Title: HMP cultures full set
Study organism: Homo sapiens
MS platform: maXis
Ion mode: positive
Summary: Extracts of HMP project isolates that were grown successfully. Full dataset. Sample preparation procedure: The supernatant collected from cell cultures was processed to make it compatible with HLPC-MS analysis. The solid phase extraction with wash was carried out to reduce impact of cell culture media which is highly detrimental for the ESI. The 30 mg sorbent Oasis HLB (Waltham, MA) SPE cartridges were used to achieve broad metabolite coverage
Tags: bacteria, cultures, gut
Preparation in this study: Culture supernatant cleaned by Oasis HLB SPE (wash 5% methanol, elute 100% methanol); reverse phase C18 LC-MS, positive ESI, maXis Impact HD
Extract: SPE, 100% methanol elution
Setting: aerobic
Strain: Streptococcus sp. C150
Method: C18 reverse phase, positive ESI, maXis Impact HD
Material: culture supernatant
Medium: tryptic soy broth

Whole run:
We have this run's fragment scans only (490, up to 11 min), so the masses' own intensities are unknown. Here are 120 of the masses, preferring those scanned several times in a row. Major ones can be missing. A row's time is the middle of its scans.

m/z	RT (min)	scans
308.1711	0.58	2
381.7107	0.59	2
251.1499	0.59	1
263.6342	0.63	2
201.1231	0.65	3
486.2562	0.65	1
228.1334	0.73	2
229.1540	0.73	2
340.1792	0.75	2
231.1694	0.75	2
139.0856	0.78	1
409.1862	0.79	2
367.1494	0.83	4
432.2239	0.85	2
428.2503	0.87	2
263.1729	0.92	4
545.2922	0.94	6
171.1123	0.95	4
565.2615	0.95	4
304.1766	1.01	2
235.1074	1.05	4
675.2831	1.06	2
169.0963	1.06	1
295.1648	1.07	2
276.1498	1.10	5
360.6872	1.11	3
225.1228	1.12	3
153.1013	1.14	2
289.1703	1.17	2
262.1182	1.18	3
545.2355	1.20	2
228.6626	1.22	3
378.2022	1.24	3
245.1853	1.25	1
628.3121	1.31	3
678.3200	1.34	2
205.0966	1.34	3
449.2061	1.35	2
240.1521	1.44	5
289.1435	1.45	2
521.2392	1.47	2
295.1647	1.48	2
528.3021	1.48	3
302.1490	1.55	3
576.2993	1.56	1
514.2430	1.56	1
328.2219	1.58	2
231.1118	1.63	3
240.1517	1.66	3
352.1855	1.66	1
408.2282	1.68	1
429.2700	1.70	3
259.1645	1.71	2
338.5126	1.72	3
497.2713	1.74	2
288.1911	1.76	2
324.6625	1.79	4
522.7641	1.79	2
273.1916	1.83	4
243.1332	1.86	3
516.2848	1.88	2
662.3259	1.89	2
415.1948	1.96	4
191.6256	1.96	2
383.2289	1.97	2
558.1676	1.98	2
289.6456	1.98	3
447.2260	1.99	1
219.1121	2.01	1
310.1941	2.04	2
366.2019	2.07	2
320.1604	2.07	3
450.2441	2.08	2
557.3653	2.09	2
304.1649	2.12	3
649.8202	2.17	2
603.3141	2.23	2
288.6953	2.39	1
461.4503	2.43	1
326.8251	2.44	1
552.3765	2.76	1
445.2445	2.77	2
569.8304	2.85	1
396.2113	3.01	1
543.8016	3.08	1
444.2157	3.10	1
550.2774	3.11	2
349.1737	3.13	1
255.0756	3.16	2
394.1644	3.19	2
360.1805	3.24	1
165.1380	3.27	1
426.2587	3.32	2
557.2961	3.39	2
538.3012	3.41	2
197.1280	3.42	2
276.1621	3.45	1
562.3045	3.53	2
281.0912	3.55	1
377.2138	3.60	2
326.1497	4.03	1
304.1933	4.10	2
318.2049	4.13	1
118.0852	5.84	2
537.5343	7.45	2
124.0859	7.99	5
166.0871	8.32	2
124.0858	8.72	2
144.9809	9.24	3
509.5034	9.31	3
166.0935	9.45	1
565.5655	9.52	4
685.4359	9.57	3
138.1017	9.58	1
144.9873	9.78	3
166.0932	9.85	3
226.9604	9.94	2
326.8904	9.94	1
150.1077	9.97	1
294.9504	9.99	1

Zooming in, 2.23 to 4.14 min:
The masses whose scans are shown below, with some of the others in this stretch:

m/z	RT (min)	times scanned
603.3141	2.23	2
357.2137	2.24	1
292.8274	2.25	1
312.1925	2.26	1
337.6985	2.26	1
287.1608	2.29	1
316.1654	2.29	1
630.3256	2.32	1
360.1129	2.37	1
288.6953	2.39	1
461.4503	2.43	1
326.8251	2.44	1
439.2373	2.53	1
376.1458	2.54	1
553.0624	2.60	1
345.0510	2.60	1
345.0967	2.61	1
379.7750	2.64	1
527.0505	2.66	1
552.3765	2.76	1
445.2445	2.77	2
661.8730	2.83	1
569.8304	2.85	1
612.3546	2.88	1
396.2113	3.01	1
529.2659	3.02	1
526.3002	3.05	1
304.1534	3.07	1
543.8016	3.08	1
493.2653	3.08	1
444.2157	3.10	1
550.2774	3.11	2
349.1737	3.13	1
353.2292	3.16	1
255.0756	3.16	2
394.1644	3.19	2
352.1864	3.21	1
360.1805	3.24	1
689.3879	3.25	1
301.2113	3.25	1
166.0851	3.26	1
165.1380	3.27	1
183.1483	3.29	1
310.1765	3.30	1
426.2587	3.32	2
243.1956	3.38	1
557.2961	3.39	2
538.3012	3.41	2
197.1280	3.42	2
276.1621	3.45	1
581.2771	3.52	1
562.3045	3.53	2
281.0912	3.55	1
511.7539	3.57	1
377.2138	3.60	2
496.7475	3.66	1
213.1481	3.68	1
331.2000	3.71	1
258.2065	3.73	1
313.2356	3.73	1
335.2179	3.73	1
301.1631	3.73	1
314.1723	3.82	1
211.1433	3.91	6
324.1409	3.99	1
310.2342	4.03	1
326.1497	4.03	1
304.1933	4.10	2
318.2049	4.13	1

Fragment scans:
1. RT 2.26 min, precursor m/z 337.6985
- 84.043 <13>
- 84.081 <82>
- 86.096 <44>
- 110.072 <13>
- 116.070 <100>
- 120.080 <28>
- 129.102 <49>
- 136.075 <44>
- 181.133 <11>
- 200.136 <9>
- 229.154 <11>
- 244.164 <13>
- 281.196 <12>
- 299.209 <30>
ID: Small ions: 116.070 C5H10NO2+, 86.096 C5H12N+, 84.081 C5H10N+. Possible markers: 86.096 (leucine or isoleucine immonium), 84.081 (lysine or pipecolate immonium).

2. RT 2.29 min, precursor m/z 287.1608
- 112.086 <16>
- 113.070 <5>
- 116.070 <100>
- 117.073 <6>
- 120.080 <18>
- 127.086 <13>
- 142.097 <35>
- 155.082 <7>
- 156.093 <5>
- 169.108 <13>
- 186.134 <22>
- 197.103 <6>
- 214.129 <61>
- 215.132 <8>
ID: Small ions: 116.070 C5H10NO2+.

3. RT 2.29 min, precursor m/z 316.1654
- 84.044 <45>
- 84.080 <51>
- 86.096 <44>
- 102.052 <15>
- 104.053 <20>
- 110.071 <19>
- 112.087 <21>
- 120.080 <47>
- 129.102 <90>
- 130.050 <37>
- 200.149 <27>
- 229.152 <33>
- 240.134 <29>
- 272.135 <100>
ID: Tentative composition C17H22N3O3+. This ion alone may not settle the call.
Assigned peaks:
  m/z 84.044 C4H6NO+
  m/z 84.080 C5H10N+
  m/z 86.096 C5H12N+
  m/z 110.071 C5H8N3+
  m/z 112.087 C5H10N3+
  m/z 129.102 C6H13N2O+ (C11H9NO2 lost)
  m/z 130.050 C5H8NO3+ (C12H14N2 lost)
  m/z 240.134 C11H18N3O3+ (C6H4 lost)

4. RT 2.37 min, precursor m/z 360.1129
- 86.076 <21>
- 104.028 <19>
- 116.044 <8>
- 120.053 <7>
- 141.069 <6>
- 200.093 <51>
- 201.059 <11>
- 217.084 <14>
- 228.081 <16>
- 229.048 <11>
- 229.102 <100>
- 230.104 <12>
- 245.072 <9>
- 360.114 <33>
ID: Small ions: 141.069 C11H9+.

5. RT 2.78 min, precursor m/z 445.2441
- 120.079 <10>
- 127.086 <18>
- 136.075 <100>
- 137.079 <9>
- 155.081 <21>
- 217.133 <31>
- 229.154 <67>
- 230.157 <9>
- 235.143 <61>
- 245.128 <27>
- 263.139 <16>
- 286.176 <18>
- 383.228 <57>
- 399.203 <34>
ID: Mass differences fit C2H6O to 399.203. Ranked ion formulas (unconfirmed): C23H33N4O5+, score 0.08.

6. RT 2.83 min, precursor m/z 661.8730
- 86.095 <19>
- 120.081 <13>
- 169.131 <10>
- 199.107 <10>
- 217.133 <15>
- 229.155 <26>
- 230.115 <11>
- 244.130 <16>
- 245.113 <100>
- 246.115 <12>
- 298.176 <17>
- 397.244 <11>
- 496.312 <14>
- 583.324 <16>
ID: Small ions: 86.095 C5H12N+. Possible markers: 86.095 (leucine or isoleucine immonium).

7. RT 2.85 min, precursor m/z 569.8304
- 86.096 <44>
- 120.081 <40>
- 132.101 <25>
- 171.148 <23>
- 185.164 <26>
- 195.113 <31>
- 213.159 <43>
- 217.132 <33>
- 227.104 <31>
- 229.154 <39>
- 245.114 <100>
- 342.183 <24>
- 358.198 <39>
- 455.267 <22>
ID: Small ions: 86.096 C5H12N+.

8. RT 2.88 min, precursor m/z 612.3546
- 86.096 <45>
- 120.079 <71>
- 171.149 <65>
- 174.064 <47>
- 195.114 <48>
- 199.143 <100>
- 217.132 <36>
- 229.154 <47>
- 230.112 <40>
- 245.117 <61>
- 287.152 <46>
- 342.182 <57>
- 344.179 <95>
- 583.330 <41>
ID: Small ions: 86.096 C5H12N+. Possible markers: 86.096 (leucine or isoleucine immonium).

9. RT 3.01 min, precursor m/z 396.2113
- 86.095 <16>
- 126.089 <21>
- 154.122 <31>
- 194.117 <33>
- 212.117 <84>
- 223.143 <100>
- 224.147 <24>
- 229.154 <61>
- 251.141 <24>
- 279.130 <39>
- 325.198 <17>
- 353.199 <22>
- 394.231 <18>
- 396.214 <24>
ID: The ion is C19H30N3O6+. This scan alone may not settle the call.
Assigned peaks:
  m/z 86.095 C5H12N+
  m/z 154.122 C9H16NO+
  m/z 194.117 C11H16NO2+
  m/z 212.117 C13H14N3+
  m/z 223.143 C12H19N2O2+ (C7H11NO4 lost)
  m/z 229.154 C11H21N2O3+ (C8H9NO3 lost)
  m/z 396.214 precursor

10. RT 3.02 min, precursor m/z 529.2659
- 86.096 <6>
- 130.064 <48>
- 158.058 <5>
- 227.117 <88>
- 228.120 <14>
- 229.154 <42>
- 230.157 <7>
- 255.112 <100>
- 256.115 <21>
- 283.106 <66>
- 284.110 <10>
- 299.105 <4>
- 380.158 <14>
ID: Tentative composition C27H37N4O7+. This ion alone may not settle the call.
Assigned peaks:
  m/z 86.096 C5H12N+
  m/z 130.064 C9H8N+
  m/z 227.117 C14H15N2O+
  m/z 229.154 C11H21N2O3+
  m/z 255.112 C15H15N2O2+
  m/z 283.106 C16H15N2O3+
  m/z 380.158 C21H22N3O4+ (C6H15NO3 lost)

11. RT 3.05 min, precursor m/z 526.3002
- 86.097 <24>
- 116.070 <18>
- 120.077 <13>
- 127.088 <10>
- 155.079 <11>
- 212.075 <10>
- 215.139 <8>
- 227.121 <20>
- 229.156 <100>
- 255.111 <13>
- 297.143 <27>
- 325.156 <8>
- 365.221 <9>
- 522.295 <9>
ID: Small ions: 116.070 C5H10NO2+, 86.097 C5H12N+. Possible markers: 86.097 (leucine or isoleucine immonium).

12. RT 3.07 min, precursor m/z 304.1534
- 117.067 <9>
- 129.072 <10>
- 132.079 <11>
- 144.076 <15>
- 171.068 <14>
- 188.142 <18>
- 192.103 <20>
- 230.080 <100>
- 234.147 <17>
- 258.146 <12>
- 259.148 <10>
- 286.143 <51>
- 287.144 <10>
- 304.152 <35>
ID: Ion C17H22NO4+, likely [M+H]+ of C17H21NO4; structure open.
Assigned peaks:
  m/z 171.068 C11H9NO+•
  m/z 188.142 C13H18N+ (C4H4O4 lost)
  m/z 230.080 C13H12NO3+ (C4H10O lost)
  m/z 234.147 C14H20NO2+ (C3H2O2 lost)
  m/z 258.146 C16H20NO2+ (CH2O2 lost)
  m/z 286.143 C17H20NO3+ (H2O lost)
  m/z 304.152 precursor

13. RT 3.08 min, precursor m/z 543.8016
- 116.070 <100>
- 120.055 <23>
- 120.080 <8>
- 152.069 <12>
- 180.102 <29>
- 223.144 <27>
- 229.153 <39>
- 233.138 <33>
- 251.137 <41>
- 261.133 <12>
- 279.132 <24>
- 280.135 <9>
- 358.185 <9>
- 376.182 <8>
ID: Small ions: 116.070 C5H10NO2+.

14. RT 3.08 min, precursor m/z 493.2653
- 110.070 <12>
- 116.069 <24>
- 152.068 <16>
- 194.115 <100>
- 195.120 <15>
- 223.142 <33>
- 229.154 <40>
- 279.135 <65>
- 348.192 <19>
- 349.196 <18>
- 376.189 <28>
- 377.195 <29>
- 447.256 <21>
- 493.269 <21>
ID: Ion C24H37N4O7+, likely [M+H]+ of C24H36N4O7; structure open.
Assigned peaks:
  m/z 223.142 C12H19N2O2+
  m/z 229.154 C11H21N2O3+
  m/z 279.135 C14H19N2O4+
  m/z 348.192 C18H26N3O4+ (C6H11NO3 lost)
  m/z 349.196 C15H29N2O7+ (C9H8N2 lost)
  m/z 447.256 C23H35N4O5+ (CH2O2 lost)
  m/z 493.269 precursor

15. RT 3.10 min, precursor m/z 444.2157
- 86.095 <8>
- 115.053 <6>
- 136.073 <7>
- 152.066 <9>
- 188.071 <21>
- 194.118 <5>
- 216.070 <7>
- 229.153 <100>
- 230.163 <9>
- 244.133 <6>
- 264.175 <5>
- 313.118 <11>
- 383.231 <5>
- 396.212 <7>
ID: Small ions: 86.095 C5H12N+. Ranked ion formulas (unconfirmed): C20H34N3O6S+, score 0.10.

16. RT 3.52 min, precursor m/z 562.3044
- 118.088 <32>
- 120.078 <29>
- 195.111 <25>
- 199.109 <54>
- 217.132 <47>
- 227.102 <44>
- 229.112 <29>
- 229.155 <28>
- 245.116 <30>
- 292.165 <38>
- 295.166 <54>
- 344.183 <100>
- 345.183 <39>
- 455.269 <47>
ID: Unassigned.

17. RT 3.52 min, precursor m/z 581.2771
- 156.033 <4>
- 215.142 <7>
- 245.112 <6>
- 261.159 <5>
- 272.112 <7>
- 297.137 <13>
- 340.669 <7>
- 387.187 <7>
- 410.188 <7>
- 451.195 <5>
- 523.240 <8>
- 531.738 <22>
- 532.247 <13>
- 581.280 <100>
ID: Unknown.

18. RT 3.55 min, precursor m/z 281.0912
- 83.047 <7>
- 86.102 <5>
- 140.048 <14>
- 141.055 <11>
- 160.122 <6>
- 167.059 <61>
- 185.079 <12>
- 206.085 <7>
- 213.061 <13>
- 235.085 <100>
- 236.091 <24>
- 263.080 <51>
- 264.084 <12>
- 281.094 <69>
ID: Ion C16H13N2O3+, likely [M+H]+ of C16H12N2O3; structure open.
Assigned peaks:
  m/z 140.048 C10H6N+ (C6H7NO3 lost)
  m/z 235.085 C15H11N2O+ (CH2O2 lost)
  m/z 263.080 C16H11N2O2+ (H2O lost)
  m/z 281.094 precursor

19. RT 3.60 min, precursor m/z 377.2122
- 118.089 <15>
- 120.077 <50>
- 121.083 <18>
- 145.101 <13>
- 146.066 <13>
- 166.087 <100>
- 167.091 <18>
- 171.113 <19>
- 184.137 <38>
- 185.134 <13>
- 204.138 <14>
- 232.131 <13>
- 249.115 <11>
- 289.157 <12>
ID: Small ions: 145.101 C11H13+.

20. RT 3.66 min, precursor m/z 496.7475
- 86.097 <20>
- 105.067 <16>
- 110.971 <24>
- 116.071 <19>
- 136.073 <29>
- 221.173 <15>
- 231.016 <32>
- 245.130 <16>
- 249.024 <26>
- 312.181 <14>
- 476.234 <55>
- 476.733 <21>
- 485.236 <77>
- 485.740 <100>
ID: Small ions: 116.071 C5H10NO2+, 86.097 C5H12N+. Possible markers: 86.097 (leucine or isoleucine immonium).

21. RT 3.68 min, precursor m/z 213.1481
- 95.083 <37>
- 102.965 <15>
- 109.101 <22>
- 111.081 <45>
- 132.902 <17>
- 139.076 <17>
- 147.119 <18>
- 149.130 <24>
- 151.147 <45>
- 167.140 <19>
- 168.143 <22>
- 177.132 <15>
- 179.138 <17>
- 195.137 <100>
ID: Ion C12H21O3+, likely [M+H]+ of C12H20O3; structure open.

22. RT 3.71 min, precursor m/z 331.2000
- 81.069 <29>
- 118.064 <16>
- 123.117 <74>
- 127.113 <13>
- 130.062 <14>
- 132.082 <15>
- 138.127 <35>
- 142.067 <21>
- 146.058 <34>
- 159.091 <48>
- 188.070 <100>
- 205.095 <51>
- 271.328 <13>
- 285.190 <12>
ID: [M+H]+ of C19H26N2O3; a weak lead is Trp-C8:0, CCCCCCCC(=O)NC(Cc1c[nH]c2ccccc12)C(=O)O or something close to it. This scan alone may not settle the call.
Ranked candidates for C19H26N2O3 [M+H]+:
  Trp-C8:0, CCCCCCCC(=O)NC(Cc1c[nH]c2ccccc12)C(=O)O, p=13%
  3-(1H-indol-3-yl)-2-(2-propylpentanoylamino)propanoic acid, CCCC(CCC)C(=O)NC(Cc1c[nH]c2ccccc12)C(=O)O, p=4%
  something else, p=83%
Assigned peaks:
  m/z 81.069 C6H9+
  m/z 118.064 C8H8N+
  m/z 123.117 C9H15+
  m/z 132.082 C9H10N+ (C10H17NO3 lost)
  m/z 138.127 C9H16N+ (C10H11NO3 lost)
  m/z 159.091 C10H11N2+ (C9H16O3 lost)
  m/z 188.070 C11H10NO2+ (C8H17NO lost)
  m/z 205.095 C11H13N2O2+ (C8H14O lost)

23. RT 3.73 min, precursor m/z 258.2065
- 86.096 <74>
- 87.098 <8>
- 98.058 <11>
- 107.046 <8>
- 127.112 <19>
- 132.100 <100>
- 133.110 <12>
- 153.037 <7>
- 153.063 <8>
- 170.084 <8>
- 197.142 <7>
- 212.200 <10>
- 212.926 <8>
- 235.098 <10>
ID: The ion is C14H28NO3+. This scan alone may not settle the call. Some main peaks are unassigned, so the spectrum may be mixed.

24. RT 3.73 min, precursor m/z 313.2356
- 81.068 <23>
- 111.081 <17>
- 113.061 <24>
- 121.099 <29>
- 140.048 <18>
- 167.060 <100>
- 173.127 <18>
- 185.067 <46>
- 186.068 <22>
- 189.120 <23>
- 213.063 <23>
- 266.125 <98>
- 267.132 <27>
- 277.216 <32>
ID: Unknown.

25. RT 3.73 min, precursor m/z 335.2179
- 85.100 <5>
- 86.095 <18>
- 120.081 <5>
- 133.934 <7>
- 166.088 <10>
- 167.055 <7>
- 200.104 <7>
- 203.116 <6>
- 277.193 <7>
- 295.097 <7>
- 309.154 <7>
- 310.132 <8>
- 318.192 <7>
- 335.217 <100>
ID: Mass differences fit NH3 to 318.192. Small ions: 85.100 C6H13+.

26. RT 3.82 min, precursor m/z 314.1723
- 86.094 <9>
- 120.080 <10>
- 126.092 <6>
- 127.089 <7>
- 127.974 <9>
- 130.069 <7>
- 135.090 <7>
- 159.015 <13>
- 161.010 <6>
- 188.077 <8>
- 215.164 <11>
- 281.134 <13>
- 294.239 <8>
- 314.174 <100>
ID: Tentative composition C19H24NO3+. This scan alone may not settle the call.

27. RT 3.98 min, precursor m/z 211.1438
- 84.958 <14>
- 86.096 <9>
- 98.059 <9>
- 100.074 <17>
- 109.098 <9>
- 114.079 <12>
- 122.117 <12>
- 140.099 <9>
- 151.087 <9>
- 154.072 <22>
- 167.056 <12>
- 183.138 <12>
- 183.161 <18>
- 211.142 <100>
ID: Ion C11H19N2O2+, likely [M+H]+ of C11H18N2O2; structure open.

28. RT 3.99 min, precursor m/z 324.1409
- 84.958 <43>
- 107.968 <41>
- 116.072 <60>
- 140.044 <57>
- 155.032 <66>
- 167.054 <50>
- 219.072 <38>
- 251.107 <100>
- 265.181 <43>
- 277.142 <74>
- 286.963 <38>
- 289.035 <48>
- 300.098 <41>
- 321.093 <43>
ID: Tentative composition C14H23NNaO6+. This scan alone may not settle the call.

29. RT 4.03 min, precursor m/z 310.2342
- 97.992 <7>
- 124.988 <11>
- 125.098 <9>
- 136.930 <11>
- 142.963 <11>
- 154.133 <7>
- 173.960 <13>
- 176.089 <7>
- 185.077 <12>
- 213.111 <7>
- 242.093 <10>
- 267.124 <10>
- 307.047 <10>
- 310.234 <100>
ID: The ion is C16H33NNaO3+. This ion alone may not settle the call.

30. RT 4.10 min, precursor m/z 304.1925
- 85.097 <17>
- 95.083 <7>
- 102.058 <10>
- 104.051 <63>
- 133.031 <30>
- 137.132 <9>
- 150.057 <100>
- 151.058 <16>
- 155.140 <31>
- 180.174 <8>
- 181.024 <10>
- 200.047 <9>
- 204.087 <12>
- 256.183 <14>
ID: The ion is C15H30NO3S+. This scan alone may not settle the call.

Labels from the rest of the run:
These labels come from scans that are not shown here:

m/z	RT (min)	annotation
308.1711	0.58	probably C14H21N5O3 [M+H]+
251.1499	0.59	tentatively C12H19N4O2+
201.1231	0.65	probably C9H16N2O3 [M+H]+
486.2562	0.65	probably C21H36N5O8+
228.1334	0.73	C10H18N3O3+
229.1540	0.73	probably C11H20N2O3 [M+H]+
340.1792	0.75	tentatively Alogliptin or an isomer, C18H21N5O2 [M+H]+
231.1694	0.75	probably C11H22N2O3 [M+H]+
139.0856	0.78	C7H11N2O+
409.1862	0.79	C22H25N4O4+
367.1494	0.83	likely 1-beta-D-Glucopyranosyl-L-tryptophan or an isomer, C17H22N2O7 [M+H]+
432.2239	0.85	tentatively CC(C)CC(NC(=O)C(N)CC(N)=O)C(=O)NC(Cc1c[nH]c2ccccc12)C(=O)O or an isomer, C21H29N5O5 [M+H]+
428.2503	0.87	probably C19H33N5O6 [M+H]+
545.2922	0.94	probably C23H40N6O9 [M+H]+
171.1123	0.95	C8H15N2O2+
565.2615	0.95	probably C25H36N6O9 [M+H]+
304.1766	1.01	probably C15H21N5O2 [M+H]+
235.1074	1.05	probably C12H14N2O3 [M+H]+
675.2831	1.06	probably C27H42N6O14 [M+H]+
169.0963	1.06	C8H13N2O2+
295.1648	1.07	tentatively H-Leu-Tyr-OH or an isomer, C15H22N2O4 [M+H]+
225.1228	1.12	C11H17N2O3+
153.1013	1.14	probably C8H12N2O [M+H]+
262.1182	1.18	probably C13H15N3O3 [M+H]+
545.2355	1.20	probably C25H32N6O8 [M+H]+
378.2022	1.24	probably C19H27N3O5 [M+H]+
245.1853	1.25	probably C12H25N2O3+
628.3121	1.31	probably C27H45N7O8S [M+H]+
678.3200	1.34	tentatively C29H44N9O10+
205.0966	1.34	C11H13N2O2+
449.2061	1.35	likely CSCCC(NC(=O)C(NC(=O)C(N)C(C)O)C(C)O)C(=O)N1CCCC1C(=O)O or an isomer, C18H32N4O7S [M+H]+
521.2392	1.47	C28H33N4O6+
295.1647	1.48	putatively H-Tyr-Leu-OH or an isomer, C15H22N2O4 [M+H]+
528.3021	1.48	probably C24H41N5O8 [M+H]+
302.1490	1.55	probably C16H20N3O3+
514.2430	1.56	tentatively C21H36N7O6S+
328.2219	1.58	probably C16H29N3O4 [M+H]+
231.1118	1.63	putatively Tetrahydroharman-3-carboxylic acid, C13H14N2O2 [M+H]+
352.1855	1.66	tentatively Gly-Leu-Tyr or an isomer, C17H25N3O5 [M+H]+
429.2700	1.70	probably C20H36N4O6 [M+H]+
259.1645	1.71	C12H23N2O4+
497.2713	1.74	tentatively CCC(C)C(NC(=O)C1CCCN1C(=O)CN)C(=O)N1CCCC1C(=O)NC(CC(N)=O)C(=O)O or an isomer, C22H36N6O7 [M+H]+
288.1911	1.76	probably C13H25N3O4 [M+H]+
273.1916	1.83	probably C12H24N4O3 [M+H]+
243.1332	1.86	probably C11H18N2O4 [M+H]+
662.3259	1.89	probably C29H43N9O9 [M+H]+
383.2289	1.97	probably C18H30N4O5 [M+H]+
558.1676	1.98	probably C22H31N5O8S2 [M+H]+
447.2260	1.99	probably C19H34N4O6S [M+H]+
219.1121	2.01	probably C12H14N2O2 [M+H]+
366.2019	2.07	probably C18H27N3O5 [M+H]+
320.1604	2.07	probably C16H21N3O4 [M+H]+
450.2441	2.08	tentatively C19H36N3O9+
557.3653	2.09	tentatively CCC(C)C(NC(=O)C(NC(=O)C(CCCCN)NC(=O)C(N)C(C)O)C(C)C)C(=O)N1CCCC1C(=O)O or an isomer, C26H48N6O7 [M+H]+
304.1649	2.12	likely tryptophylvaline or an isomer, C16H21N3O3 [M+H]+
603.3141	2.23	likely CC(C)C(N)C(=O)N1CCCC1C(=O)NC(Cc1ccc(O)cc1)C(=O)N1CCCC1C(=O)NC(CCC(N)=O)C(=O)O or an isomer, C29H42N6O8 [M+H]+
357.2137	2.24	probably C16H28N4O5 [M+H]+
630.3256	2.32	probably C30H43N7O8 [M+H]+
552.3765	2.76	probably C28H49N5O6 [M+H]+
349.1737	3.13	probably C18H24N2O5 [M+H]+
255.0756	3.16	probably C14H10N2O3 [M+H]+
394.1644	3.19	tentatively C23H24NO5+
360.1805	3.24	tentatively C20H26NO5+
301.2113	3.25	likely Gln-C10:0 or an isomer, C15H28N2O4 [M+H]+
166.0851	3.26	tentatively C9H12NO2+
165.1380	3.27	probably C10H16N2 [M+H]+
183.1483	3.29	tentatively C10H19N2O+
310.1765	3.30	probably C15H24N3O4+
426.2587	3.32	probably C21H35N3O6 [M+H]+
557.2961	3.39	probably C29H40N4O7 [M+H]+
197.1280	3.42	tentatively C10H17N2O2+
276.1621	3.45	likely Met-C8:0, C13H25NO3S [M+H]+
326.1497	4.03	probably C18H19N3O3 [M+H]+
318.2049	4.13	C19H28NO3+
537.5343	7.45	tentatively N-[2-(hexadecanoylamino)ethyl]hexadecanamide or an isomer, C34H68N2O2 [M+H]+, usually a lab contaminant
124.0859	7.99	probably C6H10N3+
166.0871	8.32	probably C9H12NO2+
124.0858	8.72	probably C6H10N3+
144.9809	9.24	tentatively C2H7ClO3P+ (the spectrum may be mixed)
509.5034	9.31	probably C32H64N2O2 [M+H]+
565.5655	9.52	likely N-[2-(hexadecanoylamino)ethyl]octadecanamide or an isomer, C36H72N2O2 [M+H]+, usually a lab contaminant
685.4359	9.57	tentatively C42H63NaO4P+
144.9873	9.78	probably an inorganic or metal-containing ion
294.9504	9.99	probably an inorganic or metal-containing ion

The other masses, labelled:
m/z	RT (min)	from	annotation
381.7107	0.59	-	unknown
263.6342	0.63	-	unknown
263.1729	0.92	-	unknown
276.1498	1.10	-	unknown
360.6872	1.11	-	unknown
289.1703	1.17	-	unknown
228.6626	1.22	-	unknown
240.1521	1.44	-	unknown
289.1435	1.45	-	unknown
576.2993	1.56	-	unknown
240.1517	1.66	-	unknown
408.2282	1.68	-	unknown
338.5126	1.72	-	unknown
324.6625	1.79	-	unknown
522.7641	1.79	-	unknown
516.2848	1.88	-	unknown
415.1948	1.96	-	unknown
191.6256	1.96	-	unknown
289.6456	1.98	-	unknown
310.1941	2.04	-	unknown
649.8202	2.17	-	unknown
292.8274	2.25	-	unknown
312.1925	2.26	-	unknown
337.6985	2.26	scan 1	unknown
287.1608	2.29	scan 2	unknown
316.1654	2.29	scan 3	tentatively C17H22N3O3+
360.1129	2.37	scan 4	unknown
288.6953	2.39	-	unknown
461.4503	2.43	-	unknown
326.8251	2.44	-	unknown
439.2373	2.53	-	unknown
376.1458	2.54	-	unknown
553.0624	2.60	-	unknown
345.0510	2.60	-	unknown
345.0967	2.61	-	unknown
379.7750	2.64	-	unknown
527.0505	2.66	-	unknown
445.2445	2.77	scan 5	unknown
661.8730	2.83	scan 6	unknown
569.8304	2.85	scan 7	unknown
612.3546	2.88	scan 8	unknown
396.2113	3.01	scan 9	probably C19H30N3O6+
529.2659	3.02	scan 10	tentatively C27H37N4O7+
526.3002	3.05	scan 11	unknown
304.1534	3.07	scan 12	probably C17H21NO4 [M+H]+
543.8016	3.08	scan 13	unknown
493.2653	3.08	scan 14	probably C24H36N4O7 [M+H]+
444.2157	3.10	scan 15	unknown
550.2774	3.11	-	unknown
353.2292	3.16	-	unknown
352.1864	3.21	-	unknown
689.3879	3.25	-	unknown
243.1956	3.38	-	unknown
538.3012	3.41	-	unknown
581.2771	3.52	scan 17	unknown
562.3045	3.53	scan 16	unknown
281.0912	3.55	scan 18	probably C16H12N2O3 [M+H]+
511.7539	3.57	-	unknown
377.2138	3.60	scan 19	unknown
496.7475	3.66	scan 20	unknown
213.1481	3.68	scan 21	probably C12H20O3 [M+H]+
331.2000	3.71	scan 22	tentatively Trp-C8:0 or an isomer, C19H26N2O3 [M+H]+
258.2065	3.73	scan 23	probably C14H28NO3+ (the spectrum may be mixed)
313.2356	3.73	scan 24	unknown
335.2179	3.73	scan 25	unknown
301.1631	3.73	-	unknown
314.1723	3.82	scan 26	tentatively C19H24NO3+
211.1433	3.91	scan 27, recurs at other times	probably C11H18N2O2 [M+H]+ (perhaps background, or a peak's tail)
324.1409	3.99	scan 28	tentatively C14H23NNaO6+
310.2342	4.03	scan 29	probably C16H33NNaO3+
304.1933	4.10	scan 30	probably C15H30NO3S+
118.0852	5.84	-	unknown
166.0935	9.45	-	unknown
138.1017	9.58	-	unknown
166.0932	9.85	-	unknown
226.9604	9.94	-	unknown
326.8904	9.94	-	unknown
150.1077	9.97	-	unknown